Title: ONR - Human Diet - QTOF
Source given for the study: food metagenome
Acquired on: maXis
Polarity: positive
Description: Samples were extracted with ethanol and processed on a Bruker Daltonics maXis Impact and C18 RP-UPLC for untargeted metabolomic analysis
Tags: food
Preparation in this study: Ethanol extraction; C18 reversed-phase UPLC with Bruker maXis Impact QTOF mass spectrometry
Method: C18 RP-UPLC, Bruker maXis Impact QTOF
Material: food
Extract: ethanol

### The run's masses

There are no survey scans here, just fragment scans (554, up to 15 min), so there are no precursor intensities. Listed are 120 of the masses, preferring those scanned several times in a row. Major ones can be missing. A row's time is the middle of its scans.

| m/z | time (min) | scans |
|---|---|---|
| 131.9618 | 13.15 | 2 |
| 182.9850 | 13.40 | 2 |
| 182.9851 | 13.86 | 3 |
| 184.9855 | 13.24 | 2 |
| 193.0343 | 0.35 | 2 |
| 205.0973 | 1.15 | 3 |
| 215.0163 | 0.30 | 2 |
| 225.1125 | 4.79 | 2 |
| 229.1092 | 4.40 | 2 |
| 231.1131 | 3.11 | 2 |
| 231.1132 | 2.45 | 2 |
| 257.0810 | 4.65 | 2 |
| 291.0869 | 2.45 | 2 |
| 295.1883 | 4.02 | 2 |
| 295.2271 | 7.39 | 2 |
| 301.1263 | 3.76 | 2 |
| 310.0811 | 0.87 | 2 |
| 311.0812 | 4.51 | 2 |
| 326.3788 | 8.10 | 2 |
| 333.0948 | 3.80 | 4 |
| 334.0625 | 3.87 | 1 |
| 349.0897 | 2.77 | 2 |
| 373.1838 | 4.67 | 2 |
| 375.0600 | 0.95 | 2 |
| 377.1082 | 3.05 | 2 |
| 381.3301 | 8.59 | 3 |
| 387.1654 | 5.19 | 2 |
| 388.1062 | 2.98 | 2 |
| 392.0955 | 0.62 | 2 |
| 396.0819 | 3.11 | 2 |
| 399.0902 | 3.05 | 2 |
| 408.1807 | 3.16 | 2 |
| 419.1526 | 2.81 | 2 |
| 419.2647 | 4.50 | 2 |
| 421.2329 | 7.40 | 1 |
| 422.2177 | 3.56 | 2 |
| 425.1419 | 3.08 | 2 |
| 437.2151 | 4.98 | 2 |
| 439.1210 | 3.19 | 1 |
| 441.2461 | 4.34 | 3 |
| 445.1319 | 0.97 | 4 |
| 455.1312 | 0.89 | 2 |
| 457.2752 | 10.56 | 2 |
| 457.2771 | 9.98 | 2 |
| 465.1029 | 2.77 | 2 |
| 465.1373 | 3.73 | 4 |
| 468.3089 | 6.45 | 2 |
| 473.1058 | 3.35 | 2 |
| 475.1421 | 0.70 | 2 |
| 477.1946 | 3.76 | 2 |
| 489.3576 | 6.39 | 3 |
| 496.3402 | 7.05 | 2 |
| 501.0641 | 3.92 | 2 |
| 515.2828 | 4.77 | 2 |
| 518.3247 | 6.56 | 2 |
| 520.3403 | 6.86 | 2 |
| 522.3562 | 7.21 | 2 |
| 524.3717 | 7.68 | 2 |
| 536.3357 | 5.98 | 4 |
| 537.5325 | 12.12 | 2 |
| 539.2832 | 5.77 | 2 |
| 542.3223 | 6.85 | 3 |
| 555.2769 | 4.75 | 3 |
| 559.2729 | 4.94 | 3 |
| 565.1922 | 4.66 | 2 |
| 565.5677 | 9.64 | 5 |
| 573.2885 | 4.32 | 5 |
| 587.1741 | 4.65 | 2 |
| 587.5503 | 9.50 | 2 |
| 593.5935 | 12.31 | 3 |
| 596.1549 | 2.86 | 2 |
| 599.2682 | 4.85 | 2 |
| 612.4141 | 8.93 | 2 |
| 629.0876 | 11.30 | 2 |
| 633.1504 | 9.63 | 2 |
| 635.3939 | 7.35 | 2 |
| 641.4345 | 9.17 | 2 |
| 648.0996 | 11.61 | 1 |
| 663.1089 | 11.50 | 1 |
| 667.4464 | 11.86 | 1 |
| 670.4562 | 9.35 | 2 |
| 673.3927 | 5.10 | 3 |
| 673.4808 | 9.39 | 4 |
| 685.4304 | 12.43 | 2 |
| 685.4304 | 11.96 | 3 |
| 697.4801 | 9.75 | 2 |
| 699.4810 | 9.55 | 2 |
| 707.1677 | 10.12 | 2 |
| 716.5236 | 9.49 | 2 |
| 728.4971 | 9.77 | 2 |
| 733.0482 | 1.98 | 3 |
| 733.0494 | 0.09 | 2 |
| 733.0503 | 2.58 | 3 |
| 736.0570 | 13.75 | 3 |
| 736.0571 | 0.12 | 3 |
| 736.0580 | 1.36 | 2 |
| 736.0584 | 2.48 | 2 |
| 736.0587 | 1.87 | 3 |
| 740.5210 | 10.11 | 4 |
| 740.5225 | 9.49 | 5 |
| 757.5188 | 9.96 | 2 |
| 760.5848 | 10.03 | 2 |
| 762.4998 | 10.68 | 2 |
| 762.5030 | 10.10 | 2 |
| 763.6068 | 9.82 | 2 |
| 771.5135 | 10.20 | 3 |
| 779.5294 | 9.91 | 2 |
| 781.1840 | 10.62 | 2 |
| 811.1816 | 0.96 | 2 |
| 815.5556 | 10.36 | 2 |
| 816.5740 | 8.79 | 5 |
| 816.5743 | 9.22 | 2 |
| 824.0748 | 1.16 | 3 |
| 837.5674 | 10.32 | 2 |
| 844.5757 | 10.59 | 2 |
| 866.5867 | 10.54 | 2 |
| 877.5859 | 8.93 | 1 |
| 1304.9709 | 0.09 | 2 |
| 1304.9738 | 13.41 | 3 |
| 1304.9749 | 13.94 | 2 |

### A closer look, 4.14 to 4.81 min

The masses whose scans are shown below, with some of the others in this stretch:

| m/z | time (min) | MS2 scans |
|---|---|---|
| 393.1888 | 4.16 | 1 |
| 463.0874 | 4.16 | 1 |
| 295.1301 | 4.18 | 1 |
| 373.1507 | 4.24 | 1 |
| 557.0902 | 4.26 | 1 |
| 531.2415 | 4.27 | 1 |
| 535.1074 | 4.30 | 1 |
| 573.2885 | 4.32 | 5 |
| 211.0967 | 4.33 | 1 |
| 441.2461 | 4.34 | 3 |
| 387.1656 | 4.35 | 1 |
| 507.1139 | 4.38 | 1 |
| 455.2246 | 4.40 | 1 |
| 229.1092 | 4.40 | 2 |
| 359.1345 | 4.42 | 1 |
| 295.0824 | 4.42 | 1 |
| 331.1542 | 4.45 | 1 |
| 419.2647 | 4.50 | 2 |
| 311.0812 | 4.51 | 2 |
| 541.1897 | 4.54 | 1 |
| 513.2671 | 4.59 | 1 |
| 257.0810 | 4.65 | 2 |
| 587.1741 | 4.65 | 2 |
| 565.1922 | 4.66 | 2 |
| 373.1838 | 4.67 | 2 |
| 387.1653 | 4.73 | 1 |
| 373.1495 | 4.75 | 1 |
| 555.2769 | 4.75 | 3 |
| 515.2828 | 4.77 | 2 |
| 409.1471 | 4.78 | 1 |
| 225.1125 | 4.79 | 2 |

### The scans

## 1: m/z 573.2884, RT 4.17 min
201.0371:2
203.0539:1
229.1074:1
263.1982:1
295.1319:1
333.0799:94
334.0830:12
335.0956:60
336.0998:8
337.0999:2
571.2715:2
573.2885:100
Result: Likely formula C26H46O12 ([M+Na]+, ion C26H46NaO12+). (p = 0.95).
Assigned peaks: 333.0799 C11H18NaO10+ | 335.0956 C11H20NaO10+ | 573.2885 precursor

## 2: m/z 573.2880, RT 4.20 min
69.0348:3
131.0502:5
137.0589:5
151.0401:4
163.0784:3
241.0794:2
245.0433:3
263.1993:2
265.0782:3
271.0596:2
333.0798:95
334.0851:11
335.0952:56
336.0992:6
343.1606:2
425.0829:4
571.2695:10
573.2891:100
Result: Likely formula C26H46O12 ([M+Na]+, ion C26H46NaO12+). A better scan would help confirm this. (p = 0.92).
Assigned peaks: 131.0502 C9H7O+ | 137.0589 C8H9O2+ | 333.0798 C11H18NaO10+ | 335.0952 C11H20NaO10+ | 573.2891 precursor

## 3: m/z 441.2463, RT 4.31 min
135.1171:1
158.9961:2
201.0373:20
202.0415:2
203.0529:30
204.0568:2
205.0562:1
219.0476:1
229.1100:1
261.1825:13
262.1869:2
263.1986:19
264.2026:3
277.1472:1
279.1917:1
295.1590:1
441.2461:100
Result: Likely formula C21H38O8 ([M+Na]+, ion C21H38NaO8+). (p = 0.97).
Assigned peaks: 201.0373 C6H10NaO6+ | 203.0529 C6H12NaO6+ | 261.1825 C15H26NaO2+ | 263.1986 C15H28NaO2+ | 441.2461 precursor

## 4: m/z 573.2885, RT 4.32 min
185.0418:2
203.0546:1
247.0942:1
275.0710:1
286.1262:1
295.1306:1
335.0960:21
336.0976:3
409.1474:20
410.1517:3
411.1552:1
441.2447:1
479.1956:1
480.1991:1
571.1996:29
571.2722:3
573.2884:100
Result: Likely formula C26H46O12 ([M+Na]+, ion C26H46NaO12+).

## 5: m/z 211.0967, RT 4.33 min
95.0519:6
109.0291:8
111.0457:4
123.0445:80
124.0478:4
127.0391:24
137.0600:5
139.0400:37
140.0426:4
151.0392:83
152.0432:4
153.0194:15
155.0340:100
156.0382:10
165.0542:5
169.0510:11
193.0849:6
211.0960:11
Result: Likely formula C11H14O4 ([M+H]+, ion C11H15O4+). (p = 0.99). Class: Organooxygen compounds.
Assigned peaks: 109.0291 C6H5O2+ | 123.0445 C7H7O2+ (loss of C4H8O2) | 127.0391 C6H7O3+ (loss of C5H8O) | 137.0600 C8H9O2+ (loss of C3H6O2) | 139.0400 C7H7O3+ (loss of C4H8O) | 151.0392 C8H7O3+ (loss of C3H8O) | 153.0194 C7H5O4+ (loss of C4H10) | 155.0340 C7H7O4+ (loss of C4H8) | 165.0542 C9H9O3+ (loss of C2H6O) | 211.0960 precursor
Structure candidates for C11H14O4 [M+H]+, most likely first: phlorisovalerophenone, CC(C)CC(=O)c1c(O)cc(O)cc1O, p=33% | something else, p=67%

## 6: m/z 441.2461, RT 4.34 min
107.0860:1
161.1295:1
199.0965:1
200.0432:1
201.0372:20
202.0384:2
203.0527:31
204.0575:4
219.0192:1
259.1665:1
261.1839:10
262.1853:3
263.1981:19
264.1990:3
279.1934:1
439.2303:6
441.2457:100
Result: Likely formula C21H38O8 ([M+Na]+, ion C21H38NaO8+). (p = 0.96).
Assigned peaks: 201.0372 C6H10NaO6+ | 203.0527 C6H12NaO6+ | 263.1981 C15H28NaO2+ | 279.1934 C15H28NaO3+ | 441.2457 precursor

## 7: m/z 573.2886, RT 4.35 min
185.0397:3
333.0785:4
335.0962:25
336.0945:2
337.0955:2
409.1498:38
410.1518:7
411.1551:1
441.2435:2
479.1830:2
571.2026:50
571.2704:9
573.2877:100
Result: Likely formula C26H46O12 ([M+Na]+, ion C26H46NaO12+).

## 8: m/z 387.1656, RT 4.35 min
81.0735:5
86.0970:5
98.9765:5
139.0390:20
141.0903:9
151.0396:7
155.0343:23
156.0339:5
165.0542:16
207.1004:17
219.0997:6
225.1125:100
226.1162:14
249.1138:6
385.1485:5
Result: Likely formula C18H26O9 ([M+H]+, ion C18H27O9+). (p = 0.97).
Assigned peaks: 139.0390 C7H7O3+ | 141.0903 C8H13O2+ | 151.0396 C8H7O3+ | 155.0343 C7H7O4+ | 165.0542 C9H9O3+ | 225.1125 C12H17O4+

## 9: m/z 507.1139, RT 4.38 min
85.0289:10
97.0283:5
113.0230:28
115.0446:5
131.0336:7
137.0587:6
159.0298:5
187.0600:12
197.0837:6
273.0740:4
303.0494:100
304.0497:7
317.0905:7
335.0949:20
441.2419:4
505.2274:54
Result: Likely formula C23H22O13 ([M+H]+, ion C23H23O13+). (p = 0.93).
Assigned peaks: 85.0289 C4H5O2+ | 97.0283 C5H5O2+ | 113.0230 C5H5O3+ | 131.0336 C5H7O4+ | 159.0298 C6H7O5+ | 187.0600 C8H11O5+ | 303.0494 C15H11O7+
Structure candidates for C23H22O13 [M+H]+, most likely first: CCOC(=O)C1OC(Oc2c(-c3ccc(O)c(O)c3)oc3cc(O)cc(O)c3c2=O)C(O)C(O)C1O, p=25% | something else, p=75%

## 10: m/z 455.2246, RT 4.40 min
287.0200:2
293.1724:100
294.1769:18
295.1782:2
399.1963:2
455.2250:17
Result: Likely formula C21H36O9 ([M+Na]+, ion C21H36NaO9+). (p = 0.94).
Assigned peaks: 293.1724 C15H26NaO4+ | 455.2250 precursor
Structure candidates for C21H36O9 [M+Na]+, most likely first: Glucosyl (2E,6E,10x)-10,11-dihydroxy-2,6-farnesadienoate, CC(=CC(=O)OC1OC(CO)C(O)C(O)C1O)CCC=C(C)CCC(O)C(C)(C)O, p=16% | something else, p=84%

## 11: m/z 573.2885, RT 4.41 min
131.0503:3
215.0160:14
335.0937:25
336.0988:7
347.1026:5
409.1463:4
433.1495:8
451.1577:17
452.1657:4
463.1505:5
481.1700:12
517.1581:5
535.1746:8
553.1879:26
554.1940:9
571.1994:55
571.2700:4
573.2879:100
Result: Ion formula C26H46NaO12+; adduct and structure open. A better scan would help confirm this.

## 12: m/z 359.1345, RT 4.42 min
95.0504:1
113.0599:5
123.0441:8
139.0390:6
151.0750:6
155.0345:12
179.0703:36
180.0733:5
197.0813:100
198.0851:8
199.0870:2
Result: Likely formula C16H22O9 ([M+H]+, ion C16H23O9+). (p = 0.99). Class: Organooxygen compounds.
Assigned peaks: 113.0599 C6H9O2+ | 123.0441 C7H7O2+ | 139.0390 C7H7O3+ | 151.0750 C9H11O2+ | 155.0345 C7H7O4+ | 179.0703 C10H11O3+ | 197.0813 C10H13O4+

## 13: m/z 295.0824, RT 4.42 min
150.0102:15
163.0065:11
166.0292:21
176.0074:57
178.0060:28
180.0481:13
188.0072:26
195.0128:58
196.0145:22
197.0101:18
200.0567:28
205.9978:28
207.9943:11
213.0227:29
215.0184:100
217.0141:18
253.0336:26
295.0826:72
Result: Tentatively Triflumizole F, CCCOCC(N)=Nc1ccc(Cl)cc1C(F)(F)F (C12H14ClF3N2O, [M+H]+). (p = 0.68). Class: Benzene and substituted derivatives.
Assigned peaks: 150.0102 C8H5ClN+ | 163.0065 C5H5ClFN2O+ | 166.0292 C8H7ClN2+• | 176.0074 C7H5ClF2N+ | 188.0072 C8H5ClF2N+ | 195.0128 C6H6ClF2N2O+ | 200.0567 C9H7F3N2+• | 205.9978 C8H4ClF3N+ (loss of C4H11NO) | 215.0184 C9H6ClF2N2+ | 295.0826 precursor
Structure candidates for C12H14ClF3N2O [M+H]+, most likely first: Triflumizole F, CCCOCC(N)=Nc1ccc(Cl)cc1C(F)(F)F, p=68% | CC(C)NCC(=O)Nc1ccc(Cl)cc1C(F)(F)F, p=5% | something else, p=27%

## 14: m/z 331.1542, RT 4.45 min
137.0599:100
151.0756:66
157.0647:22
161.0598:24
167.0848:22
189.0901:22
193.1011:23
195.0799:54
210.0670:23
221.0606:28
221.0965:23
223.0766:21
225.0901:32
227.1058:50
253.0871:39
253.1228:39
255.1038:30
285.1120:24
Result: Likely formula C19H22O5 ([M+H]+, ion C19H23O5+). (p = 0.98).
Assigned peaks: 137.0599 C8H9O2+ | 151.0756 C9H11O2+ | 157.0647 C11H9O+ | 161.0598 C10H9O2+ | 193.1011 C15H13+ | 195.0799 C14H11O+ | 210.0670 C14H10O2+• | 221.0965 C16H13O+ | 253.0871 C16H13O3+ | 253.1228 C17H17O2+ (loss of C2H6O3) | 285.1120 C17H17O4+ (loss of C2H6O)

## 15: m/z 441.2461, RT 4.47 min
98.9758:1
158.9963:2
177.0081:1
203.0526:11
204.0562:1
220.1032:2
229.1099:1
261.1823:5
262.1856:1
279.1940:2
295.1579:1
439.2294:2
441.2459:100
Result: Likely formula C21H38O8 ([M+Na]+, ion C21H38NaO8+). (p = 0.95).
Assigned peaks: 203.0526 C6H12NaO6+ | 261.1823 C15H26NaO2+ | 279.1940 C15H28NaO3+ | 441.2459 precursor

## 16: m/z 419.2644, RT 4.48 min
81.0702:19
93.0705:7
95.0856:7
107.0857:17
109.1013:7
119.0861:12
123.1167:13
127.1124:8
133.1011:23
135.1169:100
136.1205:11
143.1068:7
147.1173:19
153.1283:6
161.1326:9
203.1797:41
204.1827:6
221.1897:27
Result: Likely formula C21H38O8 ([M+H]+, ion C21H39O8+). (p = 0.95).
Assigned peaks: 81.0702 C6H9+ | 93.0705 C7H9+ | 95.0856 C7H11+ | 107.0857 C8H11+ | 109.1013 C8H13+ | 119.0861 C9H11+ | 123.1167 C9H15+ | 127.1124 C8H15O+ | 133.1011 C10H13+ | 135.1169 C10H15+ | 143.1068 C8H15O2+ | 147.1173 C11H15+ | 153.1283 C10H17O+ | 161.1326 C12H17+ | 203.1797 C15H23+ | 221.1897 C15H25O+

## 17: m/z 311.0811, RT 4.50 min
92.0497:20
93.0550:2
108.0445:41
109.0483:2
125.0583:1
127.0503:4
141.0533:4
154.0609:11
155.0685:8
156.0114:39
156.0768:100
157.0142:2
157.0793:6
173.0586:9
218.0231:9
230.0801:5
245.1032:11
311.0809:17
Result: Likely Sulfadimethoxine, COc1cc(NS(=O)(=O)c2ccc(N)cc2)nc(OC)n1 (C12H14N4O4S, [M+H]+). (p = 0.79).
Assigned peaks: 92.0497 C6H6N+ (*c1ccc(N)cc1) | 108.0445 C6H6NO+ | 127.0503 C5H7N2O2+ | 154.0609 C6H8N3O2+ (*Nc1cc(OC)nc(OC)n1) | 156.0114 C6H6NO2S+ (*S(=O)(=O)c1ccc(N)cc1) | 156.0768 C6H10N3O2+ (*Nc1cc(OC)nc(OC)n1) | 218.0231 C6H8N3O4S+ (*S(=O)(=O)Nc1cc(OC)nc(OC)n1) | 245.1032 C12H13N4O2+ (loss of H2O2S) | 311.0809 precursor
Structure candidates for C12H14N4O4S [M+H]+, most likely first: Sulfadimethoxine, COc1cc(NS(=O)(=O)c2ccc(N)cc2)nc(OC)n1, p=79% | sulphamoprine, COc1cc(OC)nc(NS(=O)(=O)c2ccc(N)cc2)n1, p=9% | Sulfadoxine, COc1ncnc(NS(=O)(=O)c2ccc(N)cc2)c1OC, p=5% | something else, p=7%

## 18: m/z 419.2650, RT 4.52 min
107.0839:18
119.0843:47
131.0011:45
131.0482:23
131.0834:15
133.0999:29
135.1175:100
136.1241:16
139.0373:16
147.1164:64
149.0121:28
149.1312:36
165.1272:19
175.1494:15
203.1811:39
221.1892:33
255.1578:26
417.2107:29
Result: Ion formula probably C21H39O8+.

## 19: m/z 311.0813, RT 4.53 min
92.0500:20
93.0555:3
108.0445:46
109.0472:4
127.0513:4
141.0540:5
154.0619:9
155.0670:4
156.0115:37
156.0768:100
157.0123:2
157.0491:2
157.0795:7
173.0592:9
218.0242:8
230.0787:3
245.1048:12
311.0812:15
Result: Likely Sulfadimethoxine, COc1cc(NS(=O)(=O)c2ccc(N)cc2)nc(OC)n1 (C12H14N4O4S, [M+H]+). (p = 0.79). Class: Benzene and substituted derivatives.
Assigned peaks: 92.0500 C6H6N+ (*c1ccc(N)cc1) | 108.0445 C6H6NO+ | 141.0540 C7H9O3+ | 154.0619 C6H8N3O2+ (*Nc1cc(OC)nc(OC)n1) | 156.0115 C6H6NO2S+ (*S(=O)(=O)c1ccc(N)cc1) | 156.0768 C6H10N3O2+ (*Nc1cc(OC)nc(OC)n1) | 218.0242 C6H8N3O4S+ (*S(=O)(=O)Nc1cc(OC)nc(OC)n1) | 311.0812 precursor
Structure candidates for C12H14N4O4S [M+H]+, most likely first: Sulfadimethoxine, COc1cc(NS(=O)(=O)c2ccc(N)cc2)nc(OC)n1, p=79% | sulphamoprine, COc1cc(OC)nc(NS(=O)(=O)c2ccc(N)cc2)n1, p=9% | Sulfadoxine, COc1ncnc(NS(=O)(=O)c2ccc(N)cc2)c1OC, p=5% | something else, p=7%

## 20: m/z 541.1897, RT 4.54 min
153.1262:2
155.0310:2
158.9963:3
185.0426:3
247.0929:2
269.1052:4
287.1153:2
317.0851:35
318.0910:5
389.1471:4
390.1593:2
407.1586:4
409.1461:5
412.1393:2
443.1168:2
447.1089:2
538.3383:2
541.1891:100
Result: Likely formula C23H34O13 ([M+Na]+, ion C23H34NaO13+). (p = 0.79).
Assigned peaks: 153.1262 C8H18NaO+ | 155.0310 C5H8NaO4+ | 185.0426 C6H10NaO5+ | 317.0851 C11H18NaO9+ | 409.1461 C18H26NaO9+ | 443.1168 C17H24NaO12+ (loss of C6H10O) | 541.1891 precursor

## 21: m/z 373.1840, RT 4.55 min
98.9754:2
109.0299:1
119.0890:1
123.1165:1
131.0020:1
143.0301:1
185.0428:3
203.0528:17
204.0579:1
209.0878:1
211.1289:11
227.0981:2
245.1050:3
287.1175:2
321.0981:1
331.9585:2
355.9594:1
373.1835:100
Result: Likely formula C16H30O8 ([M+Na]+, ion C16H30NaO8+). A better scan would help confirm this. (p = 0.91).
Assigned peaks: 123.1165 C9H15+ | 185.0428 C6H10NaO5+ | 203.0528 C6H12NaO6+ | 373.1835 precursor

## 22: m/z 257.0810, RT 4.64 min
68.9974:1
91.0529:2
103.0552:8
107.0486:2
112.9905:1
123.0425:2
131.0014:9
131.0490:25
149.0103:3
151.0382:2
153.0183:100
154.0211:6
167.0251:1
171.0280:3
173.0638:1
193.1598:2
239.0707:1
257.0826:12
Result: Putatively Pinocembrin (C15H12O4, [M+H]+): O=C1CC(c2ccccc2)Oc2cc(O)cc(O)c21. Belongs to Phenylpropanoids and polyketides / Flavonoids.
Assigned peaks: 68.9974 C3HO2+ | 103.0552 C8H7+ | 107.0486 C7H7O+ | 131.0490 C9H7O+ | 151.0382 C8H7O3+ | 153.0183 C7H5O4+ | 239.0707 C15H11O3+ (loss of H2O) | 257.0826 precursor

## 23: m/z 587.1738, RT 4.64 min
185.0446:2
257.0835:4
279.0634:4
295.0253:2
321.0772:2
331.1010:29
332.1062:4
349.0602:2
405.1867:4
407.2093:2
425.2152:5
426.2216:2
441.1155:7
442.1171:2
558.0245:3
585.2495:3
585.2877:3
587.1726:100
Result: Likely formula C27H32O13 ([M+Na]+, ion C27H32NaO13+). (p = 0.95).
Assigned peaks: 185.0446 C8H9O5+ | 279.0634 C15H12NaO4+ | 321.0772 C19H13O5+ | 331.1010 C12H20NaO9+ | 441.1155 C21H22NaO9+ | 587.1726 precursor
Structure candidates for C27H32O13 [M+Na]+, most likely first: Pinocembrin 7-rhamnosylglucoside, CC1OC(OC2C(Oc3cc(O)c4c(c3)OC(c3ccccc3)CC4=O)OC(CO)C(O)C2O)C(O)C(O)C1O, p=8% | CC1OC(OCC2OC(Oc3cc(O)c4c(c3)OC(c3ccccc3)CC4=O)C(O)C(O)C2O)C(O)C(O)C1O, p=5% | something else, p=87%

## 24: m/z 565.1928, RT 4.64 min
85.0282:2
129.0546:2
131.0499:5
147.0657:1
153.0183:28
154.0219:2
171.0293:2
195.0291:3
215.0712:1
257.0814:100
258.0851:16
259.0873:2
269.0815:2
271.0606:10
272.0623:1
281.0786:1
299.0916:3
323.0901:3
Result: Comes out with scan 23, and the two masses fit one molecule, C27H32O13, as [M+Na]+ there and [M+H]+ here. [M+H]+ of C27H32O13; a weak lead is CC1OC(OCC2OC(Oc3cc(O)c4c(c3)OC(c3ccccc3)CC4=O)C(O)C(O)C2O)C(O)C(O)C1O or something close to it. (p = 0.52). Class: Flavonoids.
Assigned peaks: 131.0499 C9H7O+ | 153.0183 C7H5O4+ | 257.0814 C15H13O4+ | 271.0606 C15H11O5+
Structure candidates for C27H32O13 [M+H]+, most likely first: CC1OC(OCC2OC(Oc3cc(O)c4c(c3)OC(c3ccccc3)CC4=O)C(O)C(O)C2O)C(O)C(O)C1O, p=24% | Pinocembrin 7-rhamnosylglucoside, CC1OC(OC2C(Oc3cc(O)c4c(c3)OC(c3ccccc3)CC4=O)OC(CO)C(O)C2O)C(O)C(O)C1O, p=17% | CC1OC(OC2C(O)C(CO)OC(Oc3cc(O)c4c(c3)OC(c3ccccc3)CC4=O)C2O)C(O)C(O)C1O, p=4% | something else, p=55%

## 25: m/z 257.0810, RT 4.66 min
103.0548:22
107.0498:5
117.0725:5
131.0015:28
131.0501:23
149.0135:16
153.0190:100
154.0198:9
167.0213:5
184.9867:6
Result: [M+H]+ of C15H12O4; a weak lead is Pinocembrin, O=C1CC(c2ccccc2)Oc2cc(O)cc(O)c21 or something close to it. (p = 0.64).
Assigned peaks: 103.0548 C8H7+ | 107.0498 C7H7O+ | 131.0501 C9H7O+ | 153.0190 C7H5O4+
Structure candidates for C15H12O4 [M+H]+, most likely first: Pinocembrin, O=C1CC(c2ccccc2)Oc2cc(O)cc(O)c21, p=31% | Pinocembrin chalcone, O=C(C=Cc1ccccc1)c1c(O)cc(O)cc1O, p=14% | something else, p=55%

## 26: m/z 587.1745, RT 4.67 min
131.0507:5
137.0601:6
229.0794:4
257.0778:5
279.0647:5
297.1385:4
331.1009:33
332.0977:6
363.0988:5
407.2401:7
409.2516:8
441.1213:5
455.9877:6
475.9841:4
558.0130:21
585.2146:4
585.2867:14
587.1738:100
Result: Elutes with scan 24, and together they fit one molecule, C27H32O13, as [M+H]+ there and [M+Na]+ here. So this ion is probably C27H32NaO13+.

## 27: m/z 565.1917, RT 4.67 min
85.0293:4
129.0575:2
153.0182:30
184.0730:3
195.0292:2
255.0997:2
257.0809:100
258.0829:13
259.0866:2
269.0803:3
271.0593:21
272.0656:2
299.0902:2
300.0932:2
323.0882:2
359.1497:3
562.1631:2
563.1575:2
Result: Comes out with scan 23, and together they fit one molecule, C27H32O13, as [M+Na]+ there and [M+H]+ here. [M+H]+ of C27H32O13; a weak lead is CC1OC(OCC2OC(Oc3cc(O)c4c(c3)OC(c3ccccc3)CC4=O)C(O)C(O)C2O)C(O)C(O)C1O or something close to it. (p = 0.52).
Assigned peaks: 85.0293 C4H5O2+ | 153.0182 C7H5O4+ | 257.0809 C15H13O4+
Structure candidates for C27H32O13 [M+H]+, most likely first: CC1OC(OCC2OC(Oc3cc(O)c4c(c3)OC(c3ccccc3)CC4=O)C(O)C(O)C2O)C(O)C(O)C1O, p=24% | Pinocembrin 7-rhamnosylglucoside, CC1OC(OC2C(Oc3cc(O)c4c(c3)OC(c3ccccc3)CC4=O)OC(CO)C(O)C2O)C(O)C(O)C1O, p=17% | CC1OC(OC2C(O)C(CO)OC(Oc3cc(O)c4c(c3)OC(c3ccccc3)CC4=O)C2O)C(O)C(O)C1O, p=4% | something else, p=55%

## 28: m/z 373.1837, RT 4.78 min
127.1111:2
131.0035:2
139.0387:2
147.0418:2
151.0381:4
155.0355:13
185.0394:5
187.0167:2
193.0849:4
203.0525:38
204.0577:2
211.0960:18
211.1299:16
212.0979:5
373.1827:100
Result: Likely formula C16H30O8 ([M+Na]+, ion C16H30NaO8+). (p = 0.95).
Assigned peaks: 127.1111 C8H15O+ | 139.0387 C7H7O3+ | 203.0525 C6H12NaO6+ | 211.1299 C10H20NaO3+ | 373.1827 precursor

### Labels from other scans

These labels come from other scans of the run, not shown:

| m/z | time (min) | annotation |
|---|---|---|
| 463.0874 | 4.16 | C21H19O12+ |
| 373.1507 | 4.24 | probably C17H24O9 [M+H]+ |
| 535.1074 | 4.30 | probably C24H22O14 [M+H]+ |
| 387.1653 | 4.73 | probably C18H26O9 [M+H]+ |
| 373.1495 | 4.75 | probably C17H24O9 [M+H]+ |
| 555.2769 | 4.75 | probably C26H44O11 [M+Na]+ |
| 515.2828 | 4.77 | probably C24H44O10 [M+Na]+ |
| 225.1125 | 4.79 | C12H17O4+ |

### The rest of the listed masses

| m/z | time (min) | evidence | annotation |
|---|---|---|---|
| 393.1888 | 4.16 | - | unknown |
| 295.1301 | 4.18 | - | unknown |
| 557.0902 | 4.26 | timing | probably [M+Na]+ of the molecule that gives 535.1074 (C24H22O14) |
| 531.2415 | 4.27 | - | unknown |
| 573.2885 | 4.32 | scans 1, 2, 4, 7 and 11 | probably C26H46O12 [M+Na]+ |
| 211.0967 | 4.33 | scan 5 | probably C11H14O4 [M+H]+ |
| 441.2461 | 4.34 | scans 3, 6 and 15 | probably C21H38O8 [M+Na]+ |
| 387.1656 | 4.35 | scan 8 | probably C18H26O9 [M+H]+ |
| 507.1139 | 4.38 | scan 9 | probably C23H22O13 [M+H]+ |
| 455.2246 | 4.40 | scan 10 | probably C21H36O9 [M+Na]+ |
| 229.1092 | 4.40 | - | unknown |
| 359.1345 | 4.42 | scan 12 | probably C16H22O9 [M+H]+ |
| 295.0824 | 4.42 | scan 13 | tentatively Triflumizole F, C12H14ClF3N2O [M+H]+ |
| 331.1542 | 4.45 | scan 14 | probably C19H22O5 [M+H]+ |
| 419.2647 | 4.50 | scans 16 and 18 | probably C21H38O8 [M+H]+ |
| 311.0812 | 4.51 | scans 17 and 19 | likely Sulfadimethoxine, C12H14N4O4S [M+H]+, often an added standard |
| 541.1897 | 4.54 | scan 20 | probably C23H34O13 [M+Na]+ |
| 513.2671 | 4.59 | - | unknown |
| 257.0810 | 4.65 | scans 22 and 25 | putatively Pinocembrin, C15H12O4 [M+H]+ |
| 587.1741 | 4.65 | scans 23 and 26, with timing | probably [M+Na]+ of the molecule that gives 565.1922 (C27H32O13) |
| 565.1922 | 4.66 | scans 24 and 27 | tentatively CC1OC(OCC2OC(Oc3cc(O)c4c(c3)OC(c3ccccc3)CC4=O)C(O)C(O)C2O)C(O)C(O)C1O or an isomer, C27H32O13 [M+H]+ |
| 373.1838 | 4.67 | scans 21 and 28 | probably C16H30O8 [M+Na]+ |
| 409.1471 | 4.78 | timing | probably [M+Na]+ of the molecule that gives 387.1653 (C18H26O9) |

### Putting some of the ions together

- At 4.30 min, 2 masses probably come from one molecule, C24H22O14: 535.1074 [M+H]+ and 557.0902 [M+Na]+.
- At 4.66 min, 2 masses probably come from one molecule, tentatively CC1OC(OCC2OC(Oc3cc(O)c4c(c3)OC(c3ccccc3)CC4=O)C(O)C(O)C2O)C(O)C(O)C1O or an isomer (C27H32O13): 565.1922 [M+H]+ and 587.1741 [M+Na]+.
- At 4.73 min, 2 masses probably come from one molecule, C18H26O9: 387.1653 [M+H]+ and 409.1471 [M+Na]+.